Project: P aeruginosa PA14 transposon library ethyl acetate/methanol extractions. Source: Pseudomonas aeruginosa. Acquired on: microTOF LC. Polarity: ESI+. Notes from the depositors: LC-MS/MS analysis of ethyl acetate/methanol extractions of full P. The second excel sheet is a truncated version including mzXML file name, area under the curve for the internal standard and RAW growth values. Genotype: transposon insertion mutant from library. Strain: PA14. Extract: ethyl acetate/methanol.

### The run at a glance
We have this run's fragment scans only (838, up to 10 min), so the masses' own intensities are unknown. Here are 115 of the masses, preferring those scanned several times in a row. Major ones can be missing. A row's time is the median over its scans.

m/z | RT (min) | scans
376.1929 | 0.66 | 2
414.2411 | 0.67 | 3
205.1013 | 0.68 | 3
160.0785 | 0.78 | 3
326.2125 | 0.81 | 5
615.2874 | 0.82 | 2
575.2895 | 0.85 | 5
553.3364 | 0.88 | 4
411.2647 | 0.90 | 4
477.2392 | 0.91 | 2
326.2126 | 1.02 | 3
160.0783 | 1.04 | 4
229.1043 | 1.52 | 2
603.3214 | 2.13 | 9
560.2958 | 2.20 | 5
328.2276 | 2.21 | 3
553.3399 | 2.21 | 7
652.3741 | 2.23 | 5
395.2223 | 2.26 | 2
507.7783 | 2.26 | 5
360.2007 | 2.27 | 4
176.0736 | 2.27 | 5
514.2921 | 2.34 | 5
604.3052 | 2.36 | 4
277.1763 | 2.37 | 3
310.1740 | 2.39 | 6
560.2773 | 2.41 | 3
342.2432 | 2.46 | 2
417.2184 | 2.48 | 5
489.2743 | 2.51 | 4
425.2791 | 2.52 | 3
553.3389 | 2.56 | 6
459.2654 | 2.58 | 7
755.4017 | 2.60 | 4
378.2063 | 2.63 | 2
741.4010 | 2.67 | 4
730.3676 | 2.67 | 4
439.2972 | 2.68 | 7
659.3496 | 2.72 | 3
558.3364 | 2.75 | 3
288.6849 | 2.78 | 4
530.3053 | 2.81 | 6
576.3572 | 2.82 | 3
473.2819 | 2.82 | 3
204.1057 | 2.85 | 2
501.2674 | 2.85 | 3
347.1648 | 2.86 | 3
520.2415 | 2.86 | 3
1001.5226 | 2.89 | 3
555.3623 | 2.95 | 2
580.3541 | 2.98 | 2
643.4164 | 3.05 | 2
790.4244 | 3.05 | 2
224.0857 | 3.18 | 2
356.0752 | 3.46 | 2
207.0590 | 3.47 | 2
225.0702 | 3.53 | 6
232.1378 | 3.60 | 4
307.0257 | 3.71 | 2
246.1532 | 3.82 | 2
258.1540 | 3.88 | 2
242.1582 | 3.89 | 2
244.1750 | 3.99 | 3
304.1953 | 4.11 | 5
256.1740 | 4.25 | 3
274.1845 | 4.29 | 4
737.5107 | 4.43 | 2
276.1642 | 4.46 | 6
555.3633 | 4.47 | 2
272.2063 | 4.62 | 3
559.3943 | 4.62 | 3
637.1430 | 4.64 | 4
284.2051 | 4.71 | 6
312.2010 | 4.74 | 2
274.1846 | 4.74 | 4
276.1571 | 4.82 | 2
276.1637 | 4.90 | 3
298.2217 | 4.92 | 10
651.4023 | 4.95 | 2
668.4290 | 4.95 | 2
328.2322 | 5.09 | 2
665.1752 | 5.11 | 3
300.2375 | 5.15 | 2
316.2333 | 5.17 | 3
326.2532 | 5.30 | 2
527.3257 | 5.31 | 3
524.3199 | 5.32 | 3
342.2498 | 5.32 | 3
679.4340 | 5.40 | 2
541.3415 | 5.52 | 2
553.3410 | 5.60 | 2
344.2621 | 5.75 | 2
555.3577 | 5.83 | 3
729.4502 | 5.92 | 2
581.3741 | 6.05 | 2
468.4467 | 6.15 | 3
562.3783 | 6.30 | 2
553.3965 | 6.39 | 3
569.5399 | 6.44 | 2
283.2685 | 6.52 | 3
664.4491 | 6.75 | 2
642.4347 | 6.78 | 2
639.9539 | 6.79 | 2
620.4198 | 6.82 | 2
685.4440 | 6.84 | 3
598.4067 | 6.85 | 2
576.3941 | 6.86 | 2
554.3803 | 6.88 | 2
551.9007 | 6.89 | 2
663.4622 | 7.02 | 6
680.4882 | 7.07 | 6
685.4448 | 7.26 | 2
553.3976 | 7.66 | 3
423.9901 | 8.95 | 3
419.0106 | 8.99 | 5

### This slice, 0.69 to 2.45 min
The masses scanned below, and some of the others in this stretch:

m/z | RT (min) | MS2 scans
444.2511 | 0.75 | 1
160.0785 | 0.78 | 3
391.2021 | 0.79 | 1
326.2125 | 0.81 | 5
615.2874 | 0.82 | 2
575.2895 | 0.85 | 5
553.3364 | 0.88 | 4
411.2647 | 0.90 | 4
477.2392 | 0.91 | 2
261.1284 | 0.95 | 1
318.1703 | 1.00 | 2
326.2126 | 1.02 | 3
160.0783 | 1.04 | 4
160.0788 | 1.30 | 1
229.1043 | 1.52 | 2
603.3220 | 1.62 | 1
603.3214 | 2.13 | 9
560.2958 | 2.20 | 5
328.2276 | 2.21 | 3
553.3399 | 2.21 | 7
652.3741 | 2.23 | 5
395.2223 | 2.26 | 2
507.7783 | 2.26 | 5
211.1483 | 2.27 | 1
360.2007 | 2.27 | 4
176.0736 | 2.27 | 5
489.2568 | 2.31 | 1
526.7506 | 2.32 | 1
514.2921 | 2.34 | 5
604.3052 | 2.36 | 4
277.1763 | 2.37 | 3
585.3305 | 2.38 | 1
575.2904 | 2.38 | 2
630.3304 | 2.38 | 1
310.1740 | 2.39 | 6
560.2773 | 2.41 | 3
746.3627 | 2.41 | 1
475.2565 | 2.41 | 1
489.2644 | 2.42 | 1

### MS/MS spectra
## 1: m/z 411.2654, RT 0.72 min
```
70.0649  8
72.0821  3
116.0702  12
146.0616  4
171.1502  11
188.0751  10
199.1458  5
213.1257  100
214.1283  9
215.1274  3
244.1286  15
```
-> Tentatively CC(C)C(N)C(=O)NC(C(=O)N1CCCC1C(=O)N1CCCC1C(=O)O)C(C)C or a related isomer (C20H34N4O5, [M+H]+). Estimated probability 0.66. Likely class: Polypeptides.
Assigned peaks:
  244.1286 = C10H18N3O4+
  171.1502 = C9H19N2O+
  116.0702 = C5H10NO2+
  70.0649 = C4H8N+

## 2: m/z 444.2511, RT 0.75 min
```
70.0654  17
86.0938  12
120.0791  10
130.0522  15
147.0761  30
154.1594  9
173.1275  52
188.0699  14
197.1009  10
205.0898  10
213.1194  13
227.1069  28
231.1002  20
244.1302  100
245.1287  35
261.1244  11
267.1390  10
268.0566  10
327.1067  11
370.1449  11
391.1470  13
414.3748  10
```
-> C19H34N5O7+; most likely C19H33N5O7 as [M+H]+. No structure assigned. A better scan would help confirm this. Estimated probability 0.82.
Chance of each structure for C19H33N5O7 [M+H]+:
  CC(C)C(NC(=O)C1CCCN1C(=O)C(NC(=O)C(N)CCC(N)=O)C(C)O)C(=O)O (in silico) (0.11)
  other (0.89)
Assigned peaks:
  227.1069 = C15H15O2+
  213.1194 = C5H17N4O5+
  197.1009 = C7H17O6+
  188.0699 = C11H10NO2+
  173.1275 = C8H17N2O2+
  154.1594 = C10H20N+
  147.0761 = C5H11N2O3+
  120.0791 = C8H10N+
  70.0654 = C4H8N+

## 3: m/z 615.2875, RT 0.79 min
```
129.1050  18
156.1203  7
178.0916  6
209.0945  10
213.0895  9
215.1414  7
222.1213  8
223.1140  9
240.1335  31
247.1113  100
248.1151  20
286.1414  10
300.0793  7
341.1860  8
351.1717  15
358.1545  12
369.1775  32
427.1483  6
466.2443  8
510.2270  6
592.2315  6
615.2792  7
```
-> C26H43N6O9S+; most likely C26H42N6O9S as [M+H]+. No structure assigned. A better scan would help confirm this. Estimated probability 0.88.
Chance of each structure for C26H42N6O9S [M+H]+:
  CSCCC(NC(=O)C1CCCN1C(=O)C(CCC(=O)O)NC(=O)C(CCCCN)NC(=O)C1CCC(=O)N1)C(=O)O (in silico) (0.18)
  other (0.82)
Assigned peaks:
  615.2792 = C26H43N6O9S+ precursor
  240.1335 = C11H18N3O3+

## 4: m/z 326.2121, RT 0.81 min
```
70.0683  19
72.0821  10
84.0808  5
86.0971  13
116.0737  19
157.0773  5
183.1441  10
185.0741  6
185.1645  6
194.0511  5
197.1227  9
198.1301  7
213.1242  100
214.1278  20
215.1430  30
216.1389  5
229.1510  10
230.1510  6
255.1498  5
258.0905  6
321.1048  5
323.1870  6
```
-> Tentatively Ile-Pro-Pro, CCC(C)C(N)C(=O)N1CCCC1C(=O)N1CCCC1C(=O)O or a related isomer (C16H27N3O4, [M+H]+). Estimated probability 0.50. Likely class: Polypeptides. A better scan would help confirm this.
Chance of each structure for C16H27N3O4 [M+H]+:
  Ile-Pro-Pro, CCC(C)C(N)C(=O)N1CCCC1C(=O)N1CCCC1C(=O)O (0.28)
  Leu-Pro-Pro, CC(C)CC(N)C(=O)N1CCCC1C(=O)N1CCCC1C(=O)O (0.24)
  other (0.48)
Assigned peaks:
  255.1498 = C16H19N2O+
  230.1510 = C10H20N3O3+ loss of C6H8O
  216.1389 = C14H18NO+
  215.1430 = C15H19O+
  213.1242 = C10H17N2O3+
  185.1645 = C10H21N2O+
  157.0773 = C10H9N2+
  86.0971 = C5H12N+
  84.0808 = C5H10N+
  72.0821 = C4H10N+

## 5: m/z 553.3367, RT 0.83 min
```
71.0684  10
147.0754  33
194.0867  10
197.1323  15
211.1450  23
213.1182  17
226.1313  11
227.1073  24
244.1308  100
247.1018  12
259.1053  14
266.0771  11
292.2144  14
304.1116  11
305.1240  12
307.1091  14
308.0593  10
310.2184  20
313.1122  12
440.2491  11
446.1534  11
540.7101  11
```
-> Ion formula probably C26H45N6O7+. Estimated probability 0.58.
Chance of each structure for C26H44N6O7 [M+H]+:
  CC(C)CC(N)C(=O)N1CCCC1C(=O)NC(C(=O)N1CCCC1C(=O)NC(CCC(N)=O)C(=O)O)C(C)C (0.31)
  other (0.69)
Assigned peaks:
  313.1122 = C12H17N4O6+
  310.2184 = C21H28NO+
  305.1240 = C14H17N4O4+
  266.0771 = C11H12N3O5+
  213.1182 = C5H17N4O5+
  211.1450 = C11H19N2O2+
  197.1323 = C15H17+
  147.0754 = C5H11N2O3+

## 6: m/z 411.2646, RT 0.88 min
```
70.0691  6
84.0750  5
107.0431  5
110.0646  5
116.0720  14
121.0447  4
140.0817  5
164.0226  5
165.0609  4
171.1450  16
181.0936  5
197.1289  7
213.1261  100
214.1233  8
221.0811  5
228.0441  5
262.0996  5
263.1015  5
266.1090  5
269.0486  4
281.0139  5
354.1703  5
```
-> Tentatively CC(C)C(N)C(=O)NC(C(=O)N1CCCC1C(=O)N1CCCC1C(=O)O)C(C)C or a related isomer (C20H34N4O5, [M+H]+). Estimated probability 0.63. Likely class: Polypeptides. A better scan would help confirm this.
Assigned peaks:
  214.1233 = C14H16NO+
  213.1261 = C15H17O+
  197.1289 = C10H17N2O2+
  181.0936 = C4H13N4O4+
  140.0817 = C6H10N3O+
  116.0720 = C5H10NO2+

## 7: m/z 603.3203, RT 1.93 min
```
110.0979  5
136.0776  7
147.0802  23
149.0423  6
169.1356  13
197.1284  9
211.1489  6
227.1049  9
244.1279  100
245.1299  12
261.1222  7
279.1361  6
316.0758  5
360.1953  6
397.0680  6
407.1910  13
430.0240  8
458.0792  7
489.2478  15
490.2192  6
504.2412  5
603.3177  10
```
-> Tentatively CC(C)C(N)C(=O)N1CCCC1C(=O)NC(Cc1ccc(O)cc1)C(=O)N1CCCC1C(=O)NC(CCC(N)=O)C(=O)O or a related isomer (C29H42N6O8, [M+H]+). Estimated probability 0.69. Likely class: Polypeptides. A better scan would help confirm this.
Assigned peaks:
  603.3177 = C29H43N6O8+ precursor
  504.2412 = C24H34N5O7+ loss of C5H9NO
  490.2192 = C24H32N3O8+
  197.1284 = C10H17N2O2+
  147.0802 = C10H11O+
  110.0979 = C7H12N+

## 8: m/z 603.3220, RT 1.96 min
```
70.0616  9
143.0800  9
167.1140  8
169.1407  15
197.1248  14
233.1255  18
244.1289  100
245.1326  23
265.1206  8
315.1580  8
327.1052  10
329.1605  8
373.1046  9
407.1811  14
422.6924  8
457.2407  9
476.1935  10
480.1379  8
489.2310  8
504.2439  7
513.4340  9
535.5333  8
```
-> Tentatively CC(C)C(N)C(=O)N1CCCC1C(=O)NC(Cc1ccc(O)cc1)C(=O)N1CCCC1C(=O)NC(CCC(N)=O)C(=O)O or a related isomer (C29H42N6O8, [M+H]+). A better scan would help confirm this. Estimated probability 0.56.
Assigned peaks:
  504.2439 = C24H34N5O7+ loss of C5H9NO
  489.2310 = C24H33N4O7+
  373.1046 = C18H17N2O7+
  244.1289 = C10H18N3O4+
  233.1255 = C8H17N4O4+
  197.1248 = C5H17N4O4+
  167.1140 = C4H15N4O3+

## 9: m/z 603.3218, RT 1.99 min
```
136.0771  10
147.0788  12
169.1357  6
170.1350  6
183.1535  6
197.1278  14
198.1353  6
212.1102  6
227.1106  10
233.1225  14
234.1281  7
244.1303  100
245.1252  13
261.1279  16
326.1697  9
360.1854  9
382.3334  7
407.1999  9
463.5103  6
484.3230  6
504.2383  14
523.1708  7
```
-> Tentatively CC(C)C(N)C(=O)N1CCCC1C(=O)NC(Cc1ccc(O)cc1)C(=O)N1CCCC1C(=O)NC(CCC(N)=O)C(=O)O or a related isomer (C29H42N6O8, [M+H]+). Estimated probability 0.69. Likely class: Polypeptides. A better scan would help confirm this.
Assigned peaks:
  504.2383 = C25H34N3O8+ loss of C4H9N3
  484.3230 = C27H42N5O3+
  360.1854 = C14H26N5O6+
  245.1252 = C9H17N4O4+
  234.1281 = C17H16N+
  233.1225 = C8H17N4O4+
  198.1353 = C8H16N5O+
  197.1278 = C10H17N2O2+
  136.0771 = C8H10NO+

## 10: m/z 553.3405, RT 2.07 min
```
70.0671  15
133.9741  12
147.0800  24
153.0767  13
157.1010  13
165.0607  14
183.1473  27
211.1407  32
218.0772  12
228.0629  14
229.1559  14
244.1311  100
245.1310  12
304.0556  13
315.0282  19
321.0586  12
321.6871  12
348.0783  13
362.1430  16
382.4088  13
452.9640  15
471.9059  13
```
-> C26H45N6O7+; most likely C26H44N6O7 as [M+H]+. No structure assigned. A better scan would help confirm this. Estimated probability 0.89.
Chance of each structure for C26H44N6O7 [M+H]+:
  CC(C)CC(N)C(=O)N1CCCC1C(=O)NC(C(=O)N1CCCC1C(=O)NC(CCC(N)=O)C(=O)O)C(C)C (0.39)
  CCC(C)C(N)C(=O)N1CCCC1C(=O)NC(C(=O)N1CCCC1C(=O)NC(CCC(N)=O)C(=O)O)C(C)C (in silico) (0.05)
  other (0.56)
Assigned peaks:
  304.0556 = C13H10N3O6+
  218.0772 = C7H12N3O5+
  211.1407 = C6H19N4O4+
  157.1010 = C12H13+
  147.0800 = C10H11O+

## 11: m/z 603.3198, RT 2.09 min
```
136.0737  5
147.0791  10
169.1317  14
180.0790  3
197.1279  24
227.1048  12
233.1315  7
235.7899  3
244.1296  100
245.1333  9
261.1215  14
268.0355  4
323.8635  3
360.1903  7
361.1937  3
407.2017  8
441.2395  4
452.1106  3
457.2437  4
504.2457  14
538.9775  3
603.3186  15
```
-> Tentatively CC(C)C(N)C(=O)N1CCCC1C(=O)NC(Cc1ccc(O)cc1)C(=O)N1CCCC1C(=O)NC(CCC(N)=O)C(=O)O or a related isomer (C29H42N6O8, [M+H]+). A better scan would help confirm this. Estimated probability 0.51.
Assigned peaks:
  603.3186 = C29H43N6O8+ precursor
  504.2457 = C24H34N5O7+ loss of C5H9NO
  244.1296 = C10H18N3O4+
  233.1315 = C18H17+
  197.1279 = C10H17N2O2+

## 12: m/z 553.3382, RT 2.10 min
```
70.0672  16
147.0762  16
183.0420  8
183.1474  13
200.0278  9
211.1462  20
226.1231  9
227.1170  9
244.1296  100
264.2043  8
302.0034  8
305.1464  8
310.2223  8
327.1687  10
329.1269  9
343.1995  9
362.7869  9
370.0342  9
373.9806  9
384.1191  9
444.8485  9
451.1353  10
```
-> C26H45N6O7+; most likely C26H44N6O7 as [M+H]+. No structure assigned. A better scan would help confirm this. Estimated probability 0.89.
Chance of each structure for C26H44N6O7 [M+H]+:
  CC(C)CC(N)C(=O)N1CCCC1C(=O)NC(C(=O)N1CCCC1C(=O)NC(CCC(N)=O)C(=O)O)C(C)C (0.39)
  CCC(C)C(N)C(=O)N1CCCC1C(=O)NC(C(=O)N1CCCC1C(=O)NC(CCC(N)=O)C(=O)O)C(C)C (in silico) (0.05)
  other (0.56)
Assigned peaks:
  327.1687 = C14H23N4O5+
  244.1296 = C10H18N3O4+
  227.1170 = C14H15N2O+
  226.1231 = C15H16NO+
  147.0762 = C5H11N2O3+

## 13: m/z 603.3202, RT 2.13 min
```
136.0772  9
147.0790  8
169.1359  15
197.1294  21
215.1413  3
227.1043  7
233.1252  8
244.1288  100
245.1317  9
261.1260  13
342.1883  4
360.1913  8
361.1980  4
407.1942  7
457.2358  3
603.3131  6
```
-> [M+H]+ of C29H42N6O8; probably CC(C)C(N)C(=O)N1CCCC1C(=O)NC(Cc1ccc(O)cc1)C(=O)N1CCCC1C(=O)NC(CCC(N)=O)C(=O)O or a near isomer. Estimated probability 0.73. Likely class: Polypeptides. A better scan would help confirm this.
Assigned peaks:
  603.3131 = C29H43N6O8+ precursor
  244.1288 = C10H18N3O4+
  233.1252 = C8H17N4O4+
  197.1294 = C10H17N2O2+
  136.0772 = C8H10NO+

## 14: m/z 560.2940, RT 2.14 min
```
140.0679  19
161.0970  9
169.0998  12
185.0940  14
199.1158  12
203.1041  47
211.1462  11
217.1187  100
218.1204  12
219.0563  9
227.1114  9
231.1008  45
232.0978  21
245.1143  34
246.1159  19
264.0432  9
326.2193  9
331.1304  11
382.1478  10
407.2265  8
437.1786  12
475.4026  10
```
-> C24H42N5O10+; most likely C24H41N5O10 as [M+H]+. No structure assigned. Estimated probability 0.92. Likely class: Polypeptides. A better scan would help confirm this.
Chance of each structure for C24H41N5O10 [M+H]+:
  CCC(C)C(NC(=O)C(CCC(=O)O)NC(=O)C(N)C(C)O)C(=O)N1CCCC1C(=O)NC(C(=O)O)C(C)O (in silico) (0.11)
  CC(C)CC(NC(=O)C(CCC(=O)O)NC(=O)C(N)C(C)O)C(=O)N1CCCC1C(=O)NC(C(=O)O)C(C)O (in silico) (0.07)
  other (0.82)
Assigned peaks:
  232.0978 = C13H14NO3+
  231.1008 = C14H15O3+
  217.1187 = C9H17N2O4+
  203.1041 = C8H15N2O4+
  169.0998 = C13H13+
  161.0970 = C11H13O+

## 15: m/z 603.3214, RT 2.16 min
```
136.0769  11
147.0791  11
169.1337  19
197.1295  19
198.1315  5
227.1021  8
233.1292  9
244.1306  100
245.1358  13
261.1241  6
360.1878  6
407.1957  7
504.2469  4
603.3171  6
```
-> [M+H]+ of C29H42N6O8; probably CC(C)C(N)C(=O)N1CCCC1C(=O)NC(Cc1ccc(O)cc1)C(=O)N1CCCC1C(=O)NC(CCC(N)=O)C(=O)O or a near isomer. Estimated probability 0.78. Likely class: Polypeptides.
Assigned peaks:
  603.3171 = C29H43N6O8+ precursor
  261.1241 = C14H17N2O3+
  233.1292 = C13H17N2O2+
  197.1295 = C10H17N2O2+
  169.1337 = C9H17N2O+
  136.0769 = C8H10NO+

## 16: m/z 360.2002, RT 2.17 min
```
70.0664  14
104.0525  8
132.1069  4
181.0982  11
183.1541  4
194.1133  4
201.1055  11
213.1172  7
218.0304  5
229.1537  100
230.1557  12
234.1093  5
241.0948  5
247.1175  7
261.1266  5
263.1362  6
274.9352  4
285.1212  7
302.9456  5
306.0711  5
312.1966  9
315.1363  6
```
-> Ion formula probably C16H30N3O4S+. A better scan would help confirm this. Estimated probability 0.68.
Chance of each structure for C16H29N3O4S [M+H]+:
  Met-Pro-Ile, CCC(C)C(NC(=O)C1CCCN1C(=O)C(N)CCSC)C(=O)O (0.25)
  Met-Pro-Leu, CSCCC(N)C(=O)N1CCCC1C(=O)NC(CC(C)C)C(=O)O (0.07)
  CSCCC(N)C(=O)N1CCC(C(=O)NC(C(=O)O)C(C)C)CC1 (0.03)
  other (0.65)
Assigned peaks:
  315.1363 = C14H23N2O4S+ loss of C2H7N
  263.1362 = C14H19N2O3+
  261.1266 = C11H21N2O3S+ loss of C5H9NO
  247.1175 = C15H19OS+
  229.1537 = C11H21N2O3+
  201.1055 = C9H17N2OS+
  194.1133 = C6H16N3O4+
  181.0982 = C9H13N2O2+
  104.0525 = C4H10NS+
  70.0664 = C4H8N+

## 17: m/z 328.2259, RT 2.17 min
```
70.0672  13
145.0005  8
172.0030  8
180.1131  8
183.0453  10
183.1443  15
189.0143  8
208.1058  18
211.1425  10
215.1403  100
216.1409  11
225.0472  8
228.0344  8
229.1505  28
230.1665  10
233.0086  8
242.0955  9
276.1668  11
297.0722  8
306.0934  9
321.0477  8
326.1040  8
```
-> Ion formula probably C16H30N3O4+. Estimated probability 0.58.
Chance of each structure for C16H29N3O4 [M+H]+:
  Ile-Pro-Val, CCC(C)C(N)C(=O)N1CCCC1C(=O)NC(C(=O)O)C(C)C (0.31)
  other (0.69)
Assigned peaks:
  230.1665 = C14H20N3+
  215.1403 = C10H19N2O3+
  211.1425 = C11H19N2O2+
  180.1131 = C9H14N3O+

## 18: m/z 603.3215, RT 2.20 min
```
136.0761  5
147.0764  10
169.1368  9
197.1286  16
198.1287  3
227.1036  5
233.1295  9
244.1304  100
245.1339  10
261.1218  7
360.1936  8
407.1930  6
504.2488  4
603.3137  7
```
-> [M+H]+ of C29H42N6O8; probably CC(C)C(N)C(=O)N1CCCC1C(=O)NC(Cc1ccc(O)cc1)C(=O)N1CCCC1C(=O)NC(CCC(N)=O)C(=O)O or a near isomer. Estimated probability 0.78. Likely class: Polypeptides.
Assigned peaks:
  603.3137 = C29H43N6O8+ precursor
  504.2488 = C24H34N5O7+ loss of C5H9NO
  233.1295 = C13H17N2O2+
  197.1286 = C10H17N2O2+
  147.0764 = C5H11N2O3+
  136.0761 = C8H10NO+

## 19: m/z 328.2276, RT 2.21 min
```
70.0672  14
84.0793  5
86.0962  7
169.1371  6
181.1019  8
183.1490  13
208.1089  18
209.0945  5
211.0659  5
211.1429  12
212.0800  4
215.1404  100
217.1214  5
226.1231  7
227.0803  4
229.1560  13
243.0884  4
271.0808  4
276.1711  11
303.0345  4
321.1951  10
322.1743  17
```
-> Ion formula probably C16H30N3O4+. A better scan would help confirm this. Estimated probability 0.81.
Chance of each structure for C16H29N3O4 [M+H]+:
  CCC(C)C(NC(=O)C1CCCN1C(=O)C(N)C(C)C)C(=O)O (0.15)
  Diprotin B, CC(C)CC(NC(=O)C1CCCN1C(=O)C(N)C(C)C)C(=O)O (0.14)
  Ile-Pro-Val, CCC(C)C(N)C(=O)N1CCCC1C(=O)NC(C(=O)O)C(C)C (0.05)
  other (0.66)
Assigned peaks:
  276.1711 = C15H22N3O2+
  229.1560 = C11H21N2O3+ loss of C5H9NO
  217.1214 = C14H17O2+
  215.1404 = C10H19N2O3+
  211.1429 = C11H19N2O2+
  183.1490 = C10H19N2O+
  181.1019 = C14H13+
  86.0962 = C5H12N+
  84.0793 = C5H10N+

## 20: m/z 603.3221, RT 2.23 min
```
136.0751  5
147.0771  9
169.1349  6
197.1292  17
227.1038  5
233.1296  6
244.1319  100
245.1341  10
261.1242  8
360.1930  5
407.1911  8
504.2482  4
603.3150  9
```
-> [M+H]+ of C29H42N6O8; probably CC(C)C(N)C(=O)N1CCCC1C(=O)NC(Cc1ccc(O)cc1)C(=O)N1CCCC1C(=O)NC(CCC(N)=O)C(=O)O or a near isomer. Estimated probability 0.78. Likely class: Polypeptides.
Assigned peaks:
  603.3150 = C29H43N6O8+ precursor
  261.1242 = C14H17N2O3+
  233.1296 = C13H17N2O2+
  197.1292 = C10H17N2O2+
  169.1349 = C9H17N2O+
  147.0771 = C5H11N2O3+
  136.0751 = C8H10NO+

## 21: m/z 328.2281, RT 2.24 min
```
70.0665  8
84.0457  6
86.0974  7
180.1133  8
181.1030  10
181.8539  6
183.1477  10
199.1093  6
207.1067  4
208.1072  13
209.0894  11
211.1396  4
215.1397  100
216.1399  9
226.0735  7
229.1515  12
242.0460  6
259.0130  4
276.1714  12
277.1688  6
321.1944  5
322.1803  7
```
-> Ion formula probably C21H30NO2+. The call may need more than this one scan. Some main peaks are unassigned, so the spectrum may be mixed.

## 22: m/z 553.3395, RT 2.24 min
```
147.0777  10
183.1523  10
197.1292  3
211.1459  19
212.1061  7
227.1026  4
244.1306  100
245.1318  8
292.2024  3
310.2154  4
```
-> Tentatively CC(C)CC(N)C(=O)N1CCCC1C(=O)NC(C(=O)N1CCCC1C(=O)NC(CCC(N)=O)C(=O)O)C(C)C or a related isomer (C26H44N6O7, [M+H]+). Estimated probability 0.52.
Assigned peaks:
  212.1061 = C14H14NO+
  147.0777 = C5H11N2O3+

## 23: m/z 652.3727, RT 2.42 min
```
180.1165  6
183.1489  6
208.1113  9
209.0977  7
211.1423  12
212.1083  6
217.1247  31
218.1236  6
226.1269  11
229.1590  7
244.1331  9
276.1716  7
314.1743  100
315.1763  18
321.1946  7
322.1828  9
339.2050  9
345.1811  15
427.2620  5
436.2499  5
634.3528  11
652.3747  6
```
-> C30H50N7O9+; most likely C30H49N7O9 as [M+H]+. No structure assigned. Estimated probability 0.85. Likely class: Polypeptides.
Chance of each structure for C30H49N7O9 [M+H]+:
  CC(C)CC(NC(=O)C1CCCN1C(=O)C(N)CCC(N)=O)C(=O)N1CCCC1C(=O)N1CCCC1C(=O)NC(C(=O)O)C(C)O (in silico) (0.13)
  other (0.87)
Assigned peaks:
  634.3528 = C30H48N7O8+ loss of H2O
  229.1590 = C16H21O+
  218.1236 = C7H16N5O3+
  217.1247 = C14H17O2+
  208.1113 = C15H14N+
  183.1489 = C10H19N2O+

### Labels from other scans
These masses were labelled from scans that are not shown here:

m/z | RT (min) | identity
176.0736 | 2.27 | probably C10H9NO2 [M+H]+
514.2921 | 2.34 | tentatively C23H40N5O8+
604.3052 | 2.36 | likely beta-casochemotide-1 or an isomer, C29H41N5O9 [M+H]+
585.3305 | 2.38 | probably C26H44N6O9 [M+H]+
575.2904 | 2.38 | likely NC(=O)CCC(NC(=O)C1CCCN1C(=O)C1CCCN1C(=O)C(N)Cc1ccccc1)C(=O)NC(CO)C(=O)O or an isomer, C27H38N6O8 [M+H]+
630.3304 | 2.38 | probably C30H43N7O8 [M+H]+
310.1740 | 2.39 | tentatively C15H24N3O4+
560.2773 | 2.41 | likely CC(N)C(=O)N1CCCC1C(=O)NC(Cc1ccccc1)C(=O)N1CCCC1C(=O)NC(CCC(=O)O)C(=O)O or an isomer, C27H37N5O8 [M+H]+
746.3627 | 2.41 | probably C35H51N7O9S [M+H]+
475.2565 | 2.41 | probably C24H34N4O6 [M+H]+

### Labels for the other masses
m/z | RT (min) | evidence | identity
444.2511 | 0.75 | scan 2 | probably C19H33N5O7 [M+H]+
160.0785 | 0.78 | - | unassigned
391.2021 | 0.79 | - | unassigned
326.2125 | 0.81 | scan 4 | tentatively Ile-Pro-Pro or an isomer, C16H27N3O4 [M+H]+
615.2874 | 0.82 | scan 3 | probably C26H42N6O9S [M+H]+
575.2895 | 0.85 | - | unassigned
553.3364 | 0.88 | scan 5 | tentatively C26H45N6O7+
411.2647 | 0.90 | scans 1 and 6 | tentatively CC(C)C(N)C(=O)NC(C(=O)N1CCCC1C(=O)N1CCCC1C(=O)O)C(C)C or an isomer, C20H34N4O5 [M+H]+
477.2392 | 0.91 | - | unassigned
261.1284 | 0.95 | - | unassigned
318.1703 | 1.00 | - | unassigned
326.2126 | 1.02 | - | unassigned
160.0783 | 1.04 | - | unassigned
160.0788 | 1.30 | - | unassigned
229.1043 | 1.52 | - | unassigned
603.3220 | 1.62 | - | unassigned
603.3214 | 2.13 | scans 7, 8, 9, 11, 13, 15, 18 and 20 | likely CC(C)C(N)C(=O)N1CCCC1C(=O)NC(Cc1ccc(O)cc1)C(=O)N1CCCC1C(=O)NC(CCC(N)=O)C(=O)O or an isomer, C29H42N6O8 [M+H]+
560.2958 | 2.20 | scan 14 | probably C24H41N5O10 [M+H]+
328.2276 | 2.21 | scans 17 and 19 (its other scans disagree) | tentatively C16H30N3O4+
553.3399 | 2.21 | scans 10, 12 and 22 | tentatively CC(C)CC(N)C(=O)N1CCCC1C(=O)NC(C(=O)N1CCCC1C(=O)NC(CCC(N)=O)C(=O)O)C(C)C or an isomer, C26H44N6O7 [M+H]+
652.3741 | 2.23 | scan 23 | probably C30H49N7O9 [M+H]+
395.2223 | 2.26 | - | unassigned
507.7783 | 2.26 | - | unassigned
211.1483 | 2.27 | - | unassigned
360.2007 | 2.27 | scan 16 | tentatively C16H30N3O4S+
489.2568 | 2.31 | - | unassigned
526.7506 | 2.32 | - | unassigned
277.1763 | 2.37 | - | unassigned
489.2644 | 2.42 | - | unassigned